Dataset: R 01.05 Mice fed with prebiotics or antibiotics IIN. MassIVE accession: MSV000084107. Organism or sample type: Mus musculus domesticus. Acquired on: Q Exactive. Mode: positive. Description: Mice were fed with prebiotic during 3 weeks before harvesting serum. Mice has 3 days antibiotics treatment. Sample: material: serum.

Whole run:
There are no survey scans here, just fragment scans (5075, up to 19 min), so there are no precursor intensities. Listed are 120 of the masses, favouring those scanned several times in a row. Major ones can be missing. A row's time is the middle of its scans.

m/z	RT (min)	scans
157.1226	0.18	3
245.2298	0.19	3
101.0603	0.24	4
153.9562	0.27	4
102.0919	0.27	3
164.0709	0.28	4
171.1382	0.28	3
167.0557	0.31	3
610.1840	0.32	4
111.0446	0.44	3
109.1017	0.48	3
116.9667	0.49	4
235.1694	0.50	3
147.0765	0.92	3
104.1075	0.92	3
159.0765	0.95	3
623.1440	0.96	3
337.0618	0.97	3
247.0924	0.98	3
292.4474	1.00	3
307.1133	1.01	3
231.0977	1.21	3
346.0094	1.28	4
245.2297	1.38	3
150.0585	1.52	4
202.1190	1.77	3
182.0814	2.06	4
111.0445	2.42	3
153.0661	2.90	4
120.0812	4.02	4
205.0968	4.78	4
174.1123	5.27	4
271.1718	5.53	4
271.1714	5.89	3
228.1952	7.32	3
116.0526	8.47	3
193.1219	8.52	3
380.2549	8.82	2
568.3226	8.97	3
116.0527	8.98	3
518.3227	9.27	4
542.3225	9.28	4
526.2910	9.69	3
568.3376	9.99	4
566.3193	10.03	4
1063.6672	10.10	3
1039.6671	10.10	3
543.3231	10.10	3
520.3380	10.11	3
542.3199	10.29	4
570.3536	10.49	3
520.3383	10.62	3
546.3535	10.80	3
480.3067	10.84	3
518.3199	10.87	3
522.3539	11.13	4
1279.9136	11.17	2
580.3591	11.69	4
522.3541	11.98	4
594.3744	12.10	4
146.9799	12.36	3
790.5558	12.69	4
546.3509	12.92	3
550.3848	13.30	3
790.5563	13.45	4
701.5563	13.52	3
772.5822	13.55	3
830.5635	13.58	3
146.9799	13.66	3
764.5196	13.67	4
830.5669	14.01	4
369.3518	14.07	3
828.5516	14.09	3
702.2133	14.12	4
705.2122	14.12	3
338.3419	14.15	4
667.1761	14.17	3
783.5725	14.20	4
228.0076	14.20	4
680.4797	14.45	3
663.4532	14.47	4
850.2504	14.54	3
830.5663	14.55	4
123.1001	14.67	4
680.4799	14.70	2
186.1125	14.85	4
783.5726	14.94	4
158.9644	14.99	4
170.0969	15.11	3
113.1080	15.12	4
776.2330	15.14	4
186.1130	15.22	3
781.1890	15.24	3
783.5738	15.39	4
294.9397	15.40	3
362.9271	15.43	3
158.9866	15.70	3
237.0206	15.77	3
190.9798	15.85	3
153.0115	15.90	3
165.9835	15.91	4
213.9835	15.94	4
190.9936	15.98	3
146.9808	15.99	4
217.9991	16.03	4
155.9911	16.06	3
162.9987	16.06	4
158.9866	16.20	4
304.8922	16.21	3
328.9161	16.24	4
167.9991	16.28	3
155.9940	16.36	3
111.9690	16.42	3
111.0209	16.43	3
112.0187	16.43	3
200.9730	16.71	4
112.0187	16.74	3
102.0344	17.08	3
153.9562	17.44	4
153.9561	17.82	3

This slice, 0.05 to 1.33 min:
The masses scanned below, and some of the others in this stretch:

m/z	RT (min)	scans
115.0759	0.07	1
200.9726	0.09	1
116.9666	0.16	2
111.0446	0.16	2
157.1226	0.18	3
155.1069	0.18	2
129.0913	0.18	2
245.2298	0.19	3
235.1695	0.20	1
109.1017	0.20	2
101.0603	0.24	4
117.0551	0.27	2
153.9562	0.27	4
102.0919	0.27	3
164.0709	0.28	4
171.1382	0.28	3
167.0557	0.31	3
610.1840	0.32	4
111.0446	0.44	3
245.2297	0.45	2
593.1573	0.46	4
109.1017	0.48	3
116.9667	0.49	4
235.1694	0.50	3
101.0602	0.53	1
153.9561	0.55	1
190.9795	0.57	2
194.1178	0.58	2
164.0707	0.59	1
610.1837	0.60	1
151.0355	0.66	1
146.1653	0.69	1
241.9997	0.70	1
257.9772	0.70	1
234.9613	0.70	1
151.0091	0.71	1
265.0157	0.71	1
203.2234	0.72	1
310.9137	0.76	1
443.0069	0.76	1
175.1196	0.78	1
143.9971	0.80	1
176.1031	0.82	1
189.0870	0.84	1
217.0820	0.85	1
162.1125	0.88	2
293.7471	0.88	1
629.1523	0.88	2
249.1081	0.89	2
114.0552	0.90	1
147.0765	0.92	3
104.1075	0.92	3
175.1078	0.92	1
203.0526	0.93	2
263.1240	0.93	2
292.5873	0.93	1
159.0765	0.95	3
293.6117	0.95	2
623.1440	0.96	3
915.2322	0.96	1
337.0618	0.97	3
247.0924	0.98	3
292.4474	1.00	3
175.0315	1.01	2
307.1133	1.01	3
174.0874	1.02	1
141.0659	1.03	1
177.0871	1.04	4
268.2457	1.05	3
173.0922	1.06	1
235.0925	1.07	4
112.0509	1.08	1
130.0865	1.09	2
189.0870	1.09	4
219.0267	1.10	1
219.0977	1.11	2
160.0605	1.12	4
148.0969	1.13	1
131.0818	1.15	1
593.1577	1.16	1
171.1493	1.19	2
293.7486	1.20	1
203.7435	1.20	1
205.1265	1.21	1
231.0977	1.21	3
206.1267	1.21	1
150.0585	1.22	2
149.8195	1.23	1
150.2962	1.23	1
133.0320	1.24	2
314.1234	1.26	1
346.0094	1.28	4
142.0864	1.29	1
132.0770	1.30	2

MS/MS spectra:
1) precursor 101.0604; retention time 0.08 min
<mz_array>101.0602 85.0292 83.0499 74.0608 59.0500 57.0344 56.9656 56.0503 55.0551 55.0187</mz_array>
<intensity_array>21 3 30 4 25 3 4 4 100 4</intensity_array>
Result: Likely formula C5H8O2 ([M+H]+, ion C5H9O2+). (p = 0.96).
Peak formulas, by exact mass: 101.0602 C5H9O2+ precursor; 83.0499 C5H7O+; 59.0500 C3H7O+; 55.0551 C4H7+
Structure candidates for C5H8O2 [M+H]+, most likely first: 5-valerolactone, O=C1CCCCO1, p=0.24; pent-2-enoic acid, CCC=CC(=O)O, p=0.09; 4-ethyloxetan-2-one, CCC1CC(=O)O1, p=0.05; other, p=0.62

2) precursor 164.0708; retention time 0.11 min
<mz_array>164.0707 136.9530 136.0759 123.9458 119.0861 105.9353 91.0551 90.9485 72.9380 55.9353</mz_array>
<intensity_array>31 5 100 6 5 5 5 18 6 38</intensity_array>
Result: Ion formula C9H10NO2+; adduct and structure open. (p = 0.94).
Peak formulas, by exact mass: 164.0707 C9H10NO2+ precursor; 136.0759 C8H10NO+; 91.0551 C7H7+

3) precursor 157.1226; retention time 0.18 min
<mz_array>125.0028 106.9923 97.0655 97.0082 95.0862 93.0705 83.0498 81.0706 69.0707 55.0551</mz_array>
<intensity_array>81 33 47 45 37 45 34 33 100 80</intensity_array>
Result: Likely formula C9H16O2 ([M+H]+, ion C9H17O2+). (p = 0.95).
Peak formulas, by exact mass: 97.0655 C6H9O+; 95.0862 C7H11+; 93.0705 C7H9+; 83.0498 C5H7O+; 81.0706 C6H9+; 69.0707 C5H9+; 55.0551 C4H7+

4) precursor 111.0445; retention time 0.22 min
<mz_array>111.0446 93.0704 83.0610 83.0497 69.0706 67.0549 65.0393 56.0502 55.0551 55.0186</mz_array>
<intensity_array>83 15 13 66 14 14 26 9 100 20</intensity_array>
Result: Ion formula C6H7O2+; adduct and structure open. (p = 1.00).
Peak formulas, by exact mass: 111.0446 C6H7O2+ precursor; 83.0497 C5H7O+; 67.0549 C5H7+; 65.0393 C5H5+; 55.0551 C4H7+; 55.0186 C3H3O+

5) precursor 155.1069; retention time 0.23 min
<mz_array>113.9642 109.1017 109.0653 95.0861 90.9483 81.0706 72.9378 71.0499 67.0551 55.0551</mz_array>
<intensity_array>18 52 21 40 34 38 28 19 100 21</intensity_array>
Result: Likely formula C9H14O2 ([M+H]+, ion C9H15O2+). (p = 0.82).
Peak formulas, by exact mass: 109.1017 C8H13+; 109.0653 C7H9O+; 95.0861 C7H11+; 81.0706 C6H9+; 71.0499 C4H7O+; 67.0551 C5H7+; 55.0551 C4H7+

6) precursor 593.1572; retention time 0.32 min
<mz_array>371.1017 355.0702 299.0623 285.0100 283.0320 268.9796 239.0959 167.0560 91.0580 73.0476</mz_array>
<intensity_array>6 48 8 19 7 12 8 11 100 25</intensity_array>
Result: Likely siloxane background ion. (p = 0.95)

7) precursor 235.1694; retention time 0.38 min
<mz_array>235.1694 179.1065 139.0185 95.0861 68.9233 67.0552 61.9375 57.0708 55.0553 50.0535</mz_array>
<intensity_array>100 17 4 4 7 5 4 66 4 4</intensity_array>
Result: Tentatively 3,5-Ditert-butyl-4-hydroxybenzaldehyde, CC(C)(C)c1cc(C=O)cc(C(C)(C)C)c1O or a related isomer (C15H22O2, [M+H]+). (p = 0.66).
Peak formulas, by exact mass: 235.1694 C15H23O2+ precursor; 179.1065 C11H15O2+; 95.0861 C7H11+; 67.0552 C5H7+; 57.0708 C4H9+; 55.0553 C4H7+
Structure candidates for C15H22O2 [M+H]+, most likely first: 3,5-Ditert-butyl-4-hydroxybenzaldehyde, CC(C)(C)c1cc(C=O)cc(C(C)(C)C)c1O, p=0.40; 3,5-Di-tert-butylsalicylaldehyde, CC(C)(C)c1cc(C=O)c(O)c(C(C)(C)C)c1, p=0.06; other, p=0.54

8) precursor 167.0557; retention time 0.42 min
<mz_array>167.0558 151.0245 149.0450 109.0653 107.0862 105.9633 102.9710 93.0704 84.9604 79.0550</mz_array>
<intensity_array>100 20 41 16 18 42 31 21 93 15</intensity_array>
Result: Ion formula probably C6H7N4O2+. This spectrum alone may not be enough to confirm it. Some main peaks are unassigned, so the spectrum may be mixed.

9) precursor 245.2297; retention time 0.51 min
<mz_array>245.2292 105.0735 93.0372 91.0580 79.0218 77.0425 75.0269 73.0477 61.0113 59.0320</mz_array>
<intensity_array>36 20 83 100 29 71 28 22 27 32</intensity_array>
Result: No confident formula. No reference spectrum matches.

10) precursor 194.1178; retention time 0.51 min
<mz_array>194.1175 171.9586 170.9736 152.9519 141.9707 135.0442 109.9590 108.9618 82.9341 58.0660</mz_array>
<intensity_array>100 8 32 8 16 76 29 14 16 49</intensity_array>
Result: Ion formula C11H16NO2+; adduct and structure open. (p = 0.99).
Peak formulas, by exact mass: 194.1175 C11H16NO2+ precursor; 135.0442 C8H7O2+; 58.0660 C3H8N+
Structure candidates, most likely first: 4-[2-(methylamino)propyl]benzoic acid, CNC(C)Cc1ccc(C(=O)O)cc1 as [M+H]+, p=0.06; 3,4-Methylenedioxy-N-methylamphetamine (MDMA), CNC(C)Cc1ccc2c(c1)OCO2 as [M+H]+, p=0.06; (4-carboxyphenyl)methyl-trimethylazanium, C[N+](C)(C)Cc1ccc(C(=O)O)cc1 as [M]+, p=0.05; other, p=0.83

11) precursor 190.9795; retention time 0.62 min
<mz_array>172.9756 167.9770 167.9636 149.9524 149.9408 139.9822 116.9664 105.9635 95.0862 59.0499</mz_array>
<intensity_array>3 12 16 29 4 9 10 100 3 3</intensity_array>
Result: Likely inorganic or metal-containing ion. (p = 0.80)

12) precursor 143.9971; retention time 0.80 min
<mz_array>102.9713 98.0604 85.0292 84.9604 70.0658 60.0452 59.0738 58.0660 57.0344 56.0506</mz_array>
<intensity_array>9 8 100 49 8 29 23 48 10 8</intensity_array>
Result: No confident formula. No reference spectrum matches.

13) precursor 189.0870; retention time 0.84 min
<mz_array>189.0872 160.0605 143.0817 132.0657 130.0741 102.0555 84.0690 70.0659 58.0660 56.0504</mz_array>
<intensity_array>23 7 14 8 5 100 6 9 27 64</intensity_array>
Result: Tentatively 2-[3-(carboxymethyl)imidazolidin-1-yl]acetic acid, O=C(O)CN1CCN(CC(=O)O)C1 (C7H12N2O4, [M+H]+). (p = 0.63).
Peak formulas, by exact mass: 189.0872 C7H13N2O4+ precursor; 160.0605 C6H10NO4+; 143.0817 C6H11N2O2+; 132.0657 C5H10NO3+; 102.0555 C4H8NO2+; 70.0659 C4H8N+; 58.0660 C3H8N+; 56.0504 C3H6N+
Structure candidates for C7H12N2O4 [M+H]+, most likely first: 2-[3-(carboxymethyl)imidazolidin-1-yl]acetic acid, O=C(O)CN1CCN(CC(=O)O)C1, p=0.63; other, p=0.37

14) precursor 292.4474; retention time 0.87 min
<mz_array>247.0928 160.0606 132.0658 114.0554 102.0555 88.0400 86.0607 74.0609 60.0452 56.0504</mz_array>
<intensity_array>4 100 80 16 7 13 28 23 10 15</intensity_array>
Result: Small ions: 88.0400 C3H6NO2+, 86.0607 C4H8NO+, 74.0609 C3H8NO+, 60.0452 C2H6NO+, 56.0504 C3H6N+. No confident formula. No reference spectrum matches.

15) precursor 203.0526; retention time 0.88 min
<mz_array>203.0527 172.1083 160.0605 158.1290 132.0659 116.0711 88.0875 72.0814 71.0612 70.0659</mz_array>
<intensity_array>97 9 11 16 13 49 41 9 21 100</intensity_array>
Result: No confident formula. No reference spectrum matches.

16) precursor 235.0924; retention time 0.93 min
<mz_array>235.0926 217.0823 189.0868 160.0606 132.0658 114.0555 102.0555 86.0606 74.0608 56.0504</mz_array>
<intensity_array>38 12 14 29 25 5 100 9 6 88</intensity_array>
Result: Likely Ethylenediaminetriacetic acid, O=C(O)CNCCN(CC(=O)O)CC(=O)O (C8H14N2O6, [M+H]+). (p = 0.71).
Peak formulas, by exact mass: 235.0926 C8H15N2O6+ precursor; 217.0823 C8H13N2O5+; 189.0868 C7H13N2O4+; 160.0606 C6H10NO4+ (piece *CCN(CC(=O)O)CC(=O)O); 132.0658 C5H10NO3+; 114.0555 C5H8NO2+; 102.0555 C4H8NO2+ (piece *CCNCC(=O)O); 86.0606 C4H8NO+; 74.0608 C3H8NO+; 56.0504 C3H6N+
Structure candidates for C8H14N2O6 [M+H]+, most likely first: Ethylenediaminetriacetic acid, O=C(O)CNCCN(CC(=O)O)CC(=O)O, p=0.71; other, p=0.29

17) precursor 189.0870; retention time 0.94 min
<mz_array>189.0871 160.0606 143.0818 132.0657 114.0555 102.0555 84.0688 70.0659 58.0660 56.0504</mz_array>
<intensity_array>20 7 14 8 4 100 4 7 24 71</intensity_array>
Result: Tentatively 2-[3-(carboxymethyl)imidazolidin-1-yl]acetic acid, O=C(O)CN1CCN(CC(=O)O)C1 (C7H12N2O4, [M+H]+). (p = 0.63).
Peak formulas, by exact mass: 189.0871 C7H13N2O4+ precursor; 160.0606 C6H10NO4+; 143.0818 C6H11N2O2+; 132.0657 C5H10NO3+; 114.0555 C5H8NO2+; 102.0555 C4H8NO2+; 70.0659 C4H8N+; 58.0660 C3H8N+; 56.0504 C3H6N+
Structure candidates for C7H12N2O4 [M+H]+, most likely first: 2-[3-(carboxymethyl)imidazolidin-1-yl]acetic acid, O=C(O)CN1CCN(CC(=O)O)C1, p=0.63; other, p=0.37

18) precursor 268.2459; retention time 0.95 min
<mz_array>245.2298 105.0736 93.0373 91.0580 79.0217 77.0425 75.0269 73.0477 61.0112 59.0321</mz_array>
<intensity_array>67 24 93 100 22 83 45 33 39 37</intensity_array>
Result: No confident formula. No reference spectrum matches.

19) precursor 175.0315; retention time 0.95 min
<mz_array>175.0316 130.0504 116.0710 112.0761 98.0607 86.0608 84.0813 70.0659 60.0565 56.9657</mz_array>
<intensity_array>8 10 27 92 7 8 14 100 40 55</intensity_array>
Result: Small ions: 130.0504 C5H8NO3+, 98.0607 C5H8NO+. No confident formula. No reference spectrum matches.

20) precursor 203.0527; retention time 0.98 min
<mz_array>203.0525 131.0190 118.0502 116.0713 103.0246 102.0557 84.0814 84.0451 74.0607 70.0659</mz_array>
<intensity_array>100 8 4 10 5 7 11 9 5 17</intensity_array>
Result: Small ions: 84.0451 C4H6NO+. No confident formula. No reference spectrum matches.

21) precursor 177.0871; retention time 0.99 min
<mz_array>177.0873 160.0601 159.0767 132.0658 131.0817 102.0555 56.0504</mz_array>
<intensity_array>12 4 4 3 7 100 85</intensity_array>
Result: Likely Ethylenediaminediacetic acid, O=C(O)CNCCNCC(=O)O (C6H12N2O4, [M+H]+). (p = 0.72).
Peak formulas, by exact mass: 177.0873 C6H13N2O4+ precursor; 160.0601 C6H10NO4+; 159.0767 C6H11N2O3+; 131.0817 C5H11N2O2+; 102.0555 C4H8NO2+ (piece *CCNCC(=O)O); 56.0504 C3H6N+
Structure candidates for C6H12N2O4 [M+H]+, most likely first: Ethylenediaminediacetic acid, O=C(O)CNCCNCC(=O)O, p=0.72; 2-[2-aminoethyl(carboxymethyl)amino]acetic acid, NCCN(CC(=O)O)CC(=O)O, p=0.11; other, p=0.17

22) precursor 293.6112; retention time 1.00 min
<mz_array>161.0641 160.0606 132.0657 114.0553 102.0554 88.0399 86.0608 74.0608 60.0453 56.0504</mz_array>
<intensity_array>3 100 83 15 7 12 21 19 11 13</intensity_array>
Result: Small ions: 88.0399 C3H6NO2+, 86.0608 C4H8NO+, 74.0608 C3H8NO+, 60.0453 C2H6NO+, 56.0504 C3H6N+. No confident formula. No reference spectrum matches.

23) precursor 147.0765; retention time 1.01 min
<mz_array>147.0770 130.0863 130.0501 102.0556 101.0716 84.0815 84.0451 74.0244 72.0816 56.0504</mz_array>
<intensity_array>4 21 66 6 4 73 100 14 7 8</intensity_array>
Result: Likely Glutamine, NC(=O)CCC(N)C(=O)O (C5H10N2O3, [M+H]+). (p = 0.89). Likely class: Carboxylic acids and derivatives.
Peak formulas, by exact mass: 147.0770 C5H11N2O3+ precursor; 130.0501 C5H8NO3+; 102.0556 C4H8NO2+; 101.0716 C4H9N2O+; 84.0451 C4H6NO+; 74.0244 C2H4NO2+; 72.0816 C4H10N+; 56.0504 C3H6N+
Structure candidates for C5H10N2O3 [M+H]+, most likely first: Glutamine, NC(=O)CCC(N)C(=O)O, p=0.89; other, p=0.11

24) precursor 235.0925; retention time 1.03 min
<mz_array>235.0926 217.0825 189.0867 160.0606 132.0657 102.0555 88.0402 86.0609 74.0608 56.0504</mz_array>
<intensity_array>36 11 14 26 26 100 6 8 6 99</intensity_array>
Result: Likely Ethylenediaminetriacetic acid, O=C(O)CNCCN(CC(=O)O)CC(=O)O (C8H14N2O6, [M+H]+). (p = 0.70).
Peak formulas, by exact mass: 235.0926 C8H15N2O6+ precursor; 217.0825 C8H13N2O5+; 189.0867 C7H13N2O4+; 160.0606 C6H10NO4+ (piece *CCN(CC(=O)O)CC(=O)O); 132.0657 C5H10NO3+; 102.0555 C4H8NO2+ (piece *CCNCC(=O)O); 88.0402 C3H6NO2+; 86.0609 C4H8NO+; 74.0608 C3H8NO+; 56.0504 C3H6N+
Structure candidates for C8H14N2O6 [M+H]+, most likely first: Ethylenediaminetriacetic acid, O=C(O)CNCCN(CC(=O)O)CC(=O)O, p=0.70; other, p=0.30

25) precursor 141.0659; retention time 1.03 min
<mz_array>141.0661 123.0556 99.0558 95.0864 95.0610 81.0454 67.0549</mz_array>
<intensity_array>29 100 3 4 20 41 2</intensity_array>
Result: Tentatively imidazole propionate, O=C(O)CCc1c[nH]cn1 (C6H8N2O2, [M+H]+). (p = 0.53).
Peak formulas, by exact mass: 141.0661 C6H9N2O2+ precursor; 123.0556 C6H7N2O+; 95.0610 C5H7N2+; 81.0454 C4H5N2+
Structure candidates for C6H8N2O2 [M+H]+, most likely first: imidazole propionate, O=C(O)CCc1c[nH]cn1, p=0.53; 2-(1,2-dihydropyrazin-2-yl)acetic acid, O=C(O)CC1C=NC=CN1, p=0.05; other, p=0.42

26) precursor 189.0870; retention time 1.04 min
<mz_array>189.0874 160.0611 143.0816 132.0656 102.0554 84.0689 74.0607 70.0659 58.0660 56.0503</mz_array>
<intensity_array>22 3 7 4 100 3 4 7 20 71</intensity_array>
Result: Tentatively 2-[3-(carboxymethyl)imidazolidin-1-yl]acetic acid, O=C(O)CN1CCN(CC(=O)O)C1 (C7H12N2O4, [M+H]+). (p = 0.63).
Peak formulas, by exact mass: 189.0874 C7H13N2O4+ precursor; 143.0816 C6H11N2O2+; 102.0554 C4H8NO2+; 74.0607 C3H8NO+; 70.0659 C4H8N+; 58.0660 C3H8N+; 56.0503 C3H6N+
Structure candidates for C7H12N2O4 [M+H]+, most likely first: 2-[3-(carboxymethyl)imidazolidin-1-yl]acetic acid, O=C(O)CN1CCN(CC(=O)O)C1, p=0.63; other, p=0.37

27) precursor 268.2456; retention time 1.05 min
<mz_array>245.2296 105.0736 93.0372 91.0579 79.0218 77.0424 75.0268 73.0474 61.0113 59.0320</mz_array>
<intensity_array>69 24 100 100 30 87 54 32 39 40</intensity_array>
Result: No confident formula. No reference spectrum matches.

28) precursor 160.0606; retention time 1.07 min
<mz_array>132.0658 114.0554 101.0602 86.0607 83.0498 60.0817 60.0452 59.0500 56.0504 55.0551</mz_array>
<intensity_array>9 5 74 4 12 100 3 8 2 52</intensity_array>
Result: Ion formula probably C6H10NO4+. (p = 0.85).
Peak formulas, by exact mass: 132.0658 C5H10NO3+; 114.0554 C5H8NO2+; 101.0602 C5H9O2+; 86.0607 C4H8NO+; 83.0498 C5H7O+; 60.0817 C3H10N+; 59.0500 C3H7O+; 55.0551 C4H7+

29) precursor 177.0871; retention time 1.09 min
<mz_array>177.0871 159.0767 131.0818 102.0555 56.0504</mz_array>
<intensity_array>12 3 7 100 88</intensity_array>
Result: Likely Ethylenediaminediacetic acid, O=C(O)CNCCNCC(=O)O (C6H12N2O4, [M+H]+). (p = 0.72).
Peak formulas, by exact mass: 177.0871 C6H13N2O4+ precursor; 131.0818 C5H11N2O2+; 102.0555 C4H8NO2+ (piece *CCNCC(=O)O); 56.0504 C3H6N+
Structure candidates for C6H12N2O4 [M+H]+, most likely first: Ethylenediaminediacetic acid, O=C(O)CNCCNCC(=O)O, p=0.72; 2-[2-aminoethyl(carboxymethyl)amino]acetic acid, NCCN(CC(=O)O)CC(=O)O, p=0.11; other, p=0.17

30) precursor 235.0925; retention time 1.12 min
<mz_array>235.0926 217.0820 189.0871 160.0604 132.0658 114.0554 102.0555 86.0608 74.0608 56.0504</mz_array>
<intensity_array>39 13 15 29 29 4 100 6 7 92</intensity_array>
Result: Likely Ethylenediaminetriacetic acid, O=C(O)CNCCN(CC(=O)O)CC(=O)O (C8H14N2O6, [M+H]+). (p = 0.71).
Peak formulas, by exact mass: 235.0926 C8H15N2O6+ precursor; 217.0820 C8H13N2O5+; 189.0871 C7H13N2O4+; 160.0604 C6H10NO4+ (piece *CCN(CC(=O)O)CC(=O)O); 132.0658 C5H10NO3+; 114.0554 C5H8NO2+; 102.0555 C4H8NO2+ (piece *CCNCC(=O)O); 86.0608 C4H8NO+; 74.0608 C3H8NO+; 56.0504 C3H6N+
Structure candidates for C8H14N2O6 [M+H]+, most likely first: Ethylenediaminetriacetic acid, O=C(O)CNCCN(CC(=O)O)CC(=O)O, p=0.71; other, p=0.29

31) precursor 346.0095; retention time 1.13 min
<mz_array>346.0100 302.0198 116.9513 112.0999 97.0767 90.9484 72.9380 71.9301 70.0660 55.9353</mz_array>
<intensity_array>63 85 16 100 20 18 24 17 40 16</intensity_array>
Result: Reads as iron adduct ion (FeC10H14N2O8+). (p = 0.67)

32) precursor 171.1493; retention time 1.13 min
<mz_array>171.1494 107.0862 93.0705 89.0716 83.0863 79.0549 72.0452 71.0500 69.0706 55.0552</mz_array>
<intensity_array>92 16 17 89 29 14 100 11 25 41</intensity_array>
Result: Tentatively 3-Cyclohexyl-1,1-dimethylurea, CN(C)C(=O)NC1CCCCC1 (C9H18N2O, [M+H]+). (p = 0.55).
Peak formulas, by exact mass: 171.1494 C9H19N2O+ precursor; 107.0862 C8H11+; 93.0705 C7H9+; 89.0716 C3H9N2O+; 83.0863 C6H11+; 79.0549 C6H7+; 72.0452 C3H6NO+; 71.0500 C4H7O+; 69.0706 C5H9+; 55.0552 C4H7+
Structure candidates for C9H18N2O [M+H]+, most likely first: 3-Cyclohexyl-1,1-dimethylurea, CN(C)C(=O)NC1CCCCC1, p=0.55; N,N,4,4,6-pentamethyl-5,6-dihydro-1,3-oxazin-2-amine, CC1CC(C)(C)N=C(N(C)C)O1, p=0.03; other, p=0.42

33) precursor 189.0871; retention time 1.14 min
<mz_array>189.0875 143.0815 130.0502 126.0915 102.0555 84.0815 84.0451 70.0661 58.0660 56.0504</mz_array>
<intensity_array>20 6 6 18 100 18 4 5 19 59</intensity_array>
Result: Tentatively 2-[3-(carboxymethyl)imidazolidin-1-yl]acetic acid, O=C(O)CN1CCN(CC(=O)O)C1 (C7H12N2O4, [M+H]+). (p = 0.61). Likely class: Carboxylic acids and derivatives.
Peak formulas, by exact mass: 189.0875 C7H13N2O4+ precursor; 143.0815 C6H11N2O2+; 130.0502 C5H8NO3+; 102.0555 C4H8NO2+; 84.0815 C5H10N+; 84.0451 C4H6NO+; 70.0661 C4H8N+; 58.0660 C3H8N+; 56.0504 C3H6N+
Structure candidates for C7H12N2O4 [M+H]+, most likely first: 2-[3-(carboxymethyl)imidazolidin-1-yl]acetic acid, O=C(O)CN1CCN(CC(=O)O)C1, p=0.61; other, p=0.39

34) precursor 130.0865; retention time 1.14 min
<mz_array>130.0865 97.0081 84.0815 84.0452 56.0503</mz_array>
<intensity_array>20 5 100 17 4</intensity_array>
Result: Tentatively Pipecolic acid, O=C(O)C1CCCCN1 (C6H11NO2, [M+H]+). (p = 0.69). Likely class: Carboxylic acids and derivatives.
Peak formulas, by exact mass: 130.0865 C6H12NO2+ precursor; 84.0815 C5H10N+; 84.0452 C4H6NO+; 56.0503 C3H6N+
Structure candidates for C6H11NO2 [M+H]+, most likely first: Pipecolic acid, O=C(O)C1CCCCN1, p=0.69; other, p=0.31

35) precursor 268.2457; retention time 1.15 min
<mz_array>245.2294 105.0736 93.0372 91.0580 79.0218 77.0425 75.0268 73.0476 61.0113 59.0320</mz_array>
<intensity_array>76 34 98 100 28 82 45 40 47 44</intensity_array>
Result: No confident formula. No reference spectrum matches.

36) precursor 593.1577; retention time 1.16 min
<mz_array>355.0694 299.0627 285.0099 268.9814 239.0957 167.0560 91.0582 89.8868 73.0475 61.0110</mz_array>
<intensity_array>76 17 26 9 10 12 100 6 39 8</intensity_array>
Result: Likely siloxane background ion. (p = 0.95)

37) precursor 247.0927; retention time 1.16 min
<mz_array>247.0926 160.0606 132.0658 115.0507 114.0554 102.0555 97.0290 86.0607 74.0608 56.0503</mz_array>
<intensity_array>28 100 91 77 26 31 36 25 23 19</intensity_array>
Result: Tentatively 5,6-Dihydrouridine, O=C1CCN(C2OC(CO)C(O)C2O)C(=O)N1 (C9H14N2O6, [M+H]+). (p = 0.67).
Peak formulas, by exact mass: 247.0926 C9H15N2O6+ precursor; 160.0606 C6H10NO4+; 132.0658 C5H10NO3+; 115.0507 C4H7N2O2+; 114.0554 C5H8NO2+; 102.0555 C4H8NO2+; 97.0290 C5H5O2+; 86.0607 C4H8NO+; 74.0608 C3H8NO+; 56.0503 C3H6N+
Structure candidates, most likely first: 5,6-Dihydrouridine, O=C1CCN(C2OC(CO)C(O)C2O)C(=O)N1 as [M+H]+, p=0.67; NC(=O)CC(NC1OC(CO)C(O)C1O)C(=O)O as [M+H-H2O]+, p=0.03; other, p=0.30

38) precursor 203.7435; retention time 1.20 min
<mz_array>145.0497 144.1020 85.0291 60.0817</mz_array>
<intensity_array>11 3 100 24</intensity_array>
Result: No confident formula. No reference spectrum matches.

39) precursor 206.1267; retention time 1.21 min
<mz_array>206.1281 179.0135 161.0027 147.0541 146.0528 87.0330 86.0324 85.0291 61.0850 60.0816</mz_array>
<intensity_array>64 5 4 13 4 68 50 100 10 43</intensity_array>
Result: Mass differences fit C3H9N to 147.0541. Small ions: 60.0816 C3H10N+. No confident formula. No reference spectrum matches.

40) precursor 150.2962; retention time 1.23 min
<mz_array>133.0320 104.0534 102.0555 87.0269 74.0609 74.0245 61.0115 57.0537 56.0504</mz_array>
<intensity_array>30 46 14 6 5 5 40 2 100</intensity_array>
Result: No confident formula. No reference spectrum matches.

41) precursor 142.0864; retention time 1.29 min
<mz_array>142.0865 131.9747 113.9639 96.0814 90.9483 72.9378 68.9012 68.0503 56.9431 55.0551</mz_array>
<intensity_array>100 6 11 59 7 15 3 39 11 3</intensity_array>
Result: Ion formula C7H12NO2+; adduct and structure open. (p = 1.00).
Peak formulas, by exact mass: 142.0865 C7H12NO2+ precursor; 96.0814 C6H10N+; 68.0503 C4H6N+; 55.0551 C4H7+

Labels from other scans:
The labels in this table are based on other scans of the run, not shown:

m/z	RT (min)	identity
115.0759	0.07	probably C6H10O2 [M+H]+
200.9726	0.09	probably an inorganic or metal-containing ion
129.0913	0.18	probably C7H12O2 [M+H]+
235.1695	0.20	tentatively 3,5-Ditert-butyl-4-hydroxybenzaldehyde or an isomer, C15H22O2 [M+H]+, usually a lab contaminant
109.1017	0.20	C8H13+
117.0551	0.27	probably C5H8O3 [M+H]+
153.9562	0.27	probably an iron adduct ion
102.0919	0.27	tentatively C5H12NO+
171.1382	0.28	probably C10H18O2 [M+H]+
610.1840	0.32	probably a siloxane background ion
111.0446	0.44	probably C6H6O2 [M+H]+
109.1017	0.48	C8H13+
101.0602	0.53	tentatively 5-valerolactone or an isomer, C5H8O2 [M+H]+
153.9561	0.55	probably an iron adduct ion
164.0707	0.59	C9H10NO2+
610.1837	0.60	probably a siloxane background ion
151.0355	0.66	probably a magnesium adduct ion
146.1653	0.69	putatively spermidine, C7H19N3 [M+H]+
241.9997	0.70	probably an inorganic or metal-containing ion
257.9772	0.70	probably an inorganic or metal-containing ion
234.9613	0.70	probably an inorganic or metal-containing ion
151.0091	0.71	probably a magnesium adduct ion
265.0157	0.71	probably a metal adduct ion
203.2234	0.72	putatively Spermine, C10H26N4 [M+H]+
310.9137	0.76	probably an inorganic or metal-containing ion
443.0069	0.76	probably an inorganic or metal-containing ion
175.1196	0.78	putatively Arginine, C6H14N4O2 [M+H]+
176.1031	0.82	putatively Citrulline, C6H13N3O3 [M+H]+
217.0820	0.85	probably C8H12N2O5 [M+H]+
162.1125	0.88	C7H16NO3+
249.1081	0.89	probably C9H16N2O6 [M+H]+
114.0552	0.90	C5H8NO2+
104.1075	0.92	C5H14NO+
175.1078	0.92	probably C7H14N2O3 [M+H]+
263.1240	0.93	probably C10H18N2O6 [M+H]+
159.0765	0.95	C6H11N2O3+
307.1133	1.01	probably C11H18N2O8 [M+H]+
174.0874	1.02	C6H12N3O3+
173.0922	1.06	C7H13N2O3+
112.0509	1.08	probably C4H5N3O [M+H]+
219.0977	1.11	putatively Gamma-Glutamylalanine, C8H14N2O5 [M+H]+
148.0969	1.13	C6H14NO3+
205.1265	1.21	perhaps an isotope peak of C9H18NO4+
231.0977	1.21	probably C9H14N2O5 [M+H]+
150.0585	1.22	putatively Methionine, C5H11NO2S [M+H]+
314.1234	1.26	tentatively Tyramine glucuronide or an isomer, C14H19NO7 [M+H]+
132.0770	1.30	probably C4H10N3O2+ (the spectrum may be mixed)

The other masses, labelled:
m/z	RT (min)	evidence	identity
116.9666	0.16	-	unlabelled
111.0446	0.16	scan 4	C6H7O2+
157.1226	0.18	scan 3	probably C9H16O2 [M+H]+
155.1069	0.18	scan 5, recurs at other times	probably C9H14O2 [M+H]+ (perhaps background, or a peak's tail)
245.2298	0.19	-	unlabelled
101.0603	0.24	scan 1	probably C5H8O2 [M+H]+
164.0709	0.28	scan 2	C9H10NO2+
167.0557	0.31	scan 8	tentatively C6H7N4O2+ (the spectrum may be mixed)
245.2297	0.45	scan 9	unlabelled
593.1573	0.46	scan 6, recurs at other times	probably a siloxane background ion (perhaps background, or a peak's tail)
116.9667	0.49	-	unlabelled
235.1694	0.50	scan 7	tentatively 3,5-Ditert-butyl-4-hydroxybenzaldehyde or an isomer, C15H22O2 [M+H]+, usually a lab contaminant
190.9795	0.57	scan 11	probably an inorganic or metal-containing ion
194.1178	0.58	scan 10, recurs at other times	C11H16NO2+ (perhaps background, or a peak's tail)
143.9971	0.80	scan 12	unlabelled
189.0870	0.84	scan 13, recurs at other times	tentatively 2-[3-(carboxymethyl)imidazolidin-1-yl]acetic acid, C7H12N2O4 [M+H]+ (perhaps background, or a peak's tail)
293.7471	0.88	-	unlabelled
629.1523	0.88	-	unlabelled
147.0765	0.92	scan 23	likely Glutamine, C5H10N2O3 [M+H]+
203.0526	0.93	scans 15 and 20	unlabelled
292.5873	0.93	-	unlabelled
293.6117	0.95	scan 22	unlabelled
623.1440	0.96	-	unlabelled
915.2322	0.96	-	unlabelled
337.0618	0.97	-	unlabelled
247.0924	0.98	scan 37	tentatively 5,6-Dihydrouridine, C9H14N2O6 [M+H]+
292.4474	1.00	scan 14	unlabelled
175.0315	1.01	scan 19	unlabelled
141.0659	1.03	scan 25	tentatively imidazole propionate, C6H8N2O2 [M+H]+
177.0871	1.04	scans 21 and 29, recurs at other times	likely Ethylenediaminediacetic acid, C6H12N2O4 [M+H]+ (perhaps background, or a peak's tail)
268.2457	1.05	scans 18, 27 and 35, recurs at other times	unlabelled (perhaps background, or a peak's tail)
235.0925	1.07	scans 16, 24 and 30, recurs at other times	likely Ethylenediaminetriacetic acid, C8H14N2O6 [M+H]+ (perhaps background, or a peak's tail)
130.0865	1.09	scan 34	tentatively Pipecolic acid, C6H11NO2 [M+H]+
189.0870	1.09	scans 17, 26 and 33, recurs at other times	tentatively 2-[3-(carboxymethyl)imidazolidin-1-yl]acetic acid, C7H12N2O4 [M+H]+ (perhaps background, or a peak's tail)
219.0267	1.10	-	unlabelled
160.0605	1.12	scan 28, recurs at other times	tentatively C6H10NO4+ (perhaps background, or a peak's tail)
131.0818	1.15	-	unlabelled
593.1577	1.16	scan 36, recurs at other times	probably a siloxane background ion (perhaps background, or a peak's tail)
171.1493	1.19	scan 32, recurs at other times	tentatively 3-Cyclohexyl-1,1-dimethylurea, C9H18N2O [M+H]+ (perhaps background, or a peak's tail)
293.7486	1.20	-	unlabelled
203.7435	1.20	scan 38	unlabelled
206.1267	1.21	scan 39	unlabelled
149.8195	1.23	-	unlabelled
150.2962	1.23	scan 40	unlabelled
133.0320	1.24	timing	probably [M+H-NH3]+ of the molecule that gives 150.0585 (putatively Methionine)
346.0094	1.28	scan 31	probably an iron adduct ion
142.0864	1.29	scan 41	C7H12NO2+

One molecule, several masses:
- At 1.22 min, 2 masses probably come from one molecule, putatively Methionine (C5H11NO2S): 150.0585 [M+H]+ and 133.0320 [M+H-NH3]+.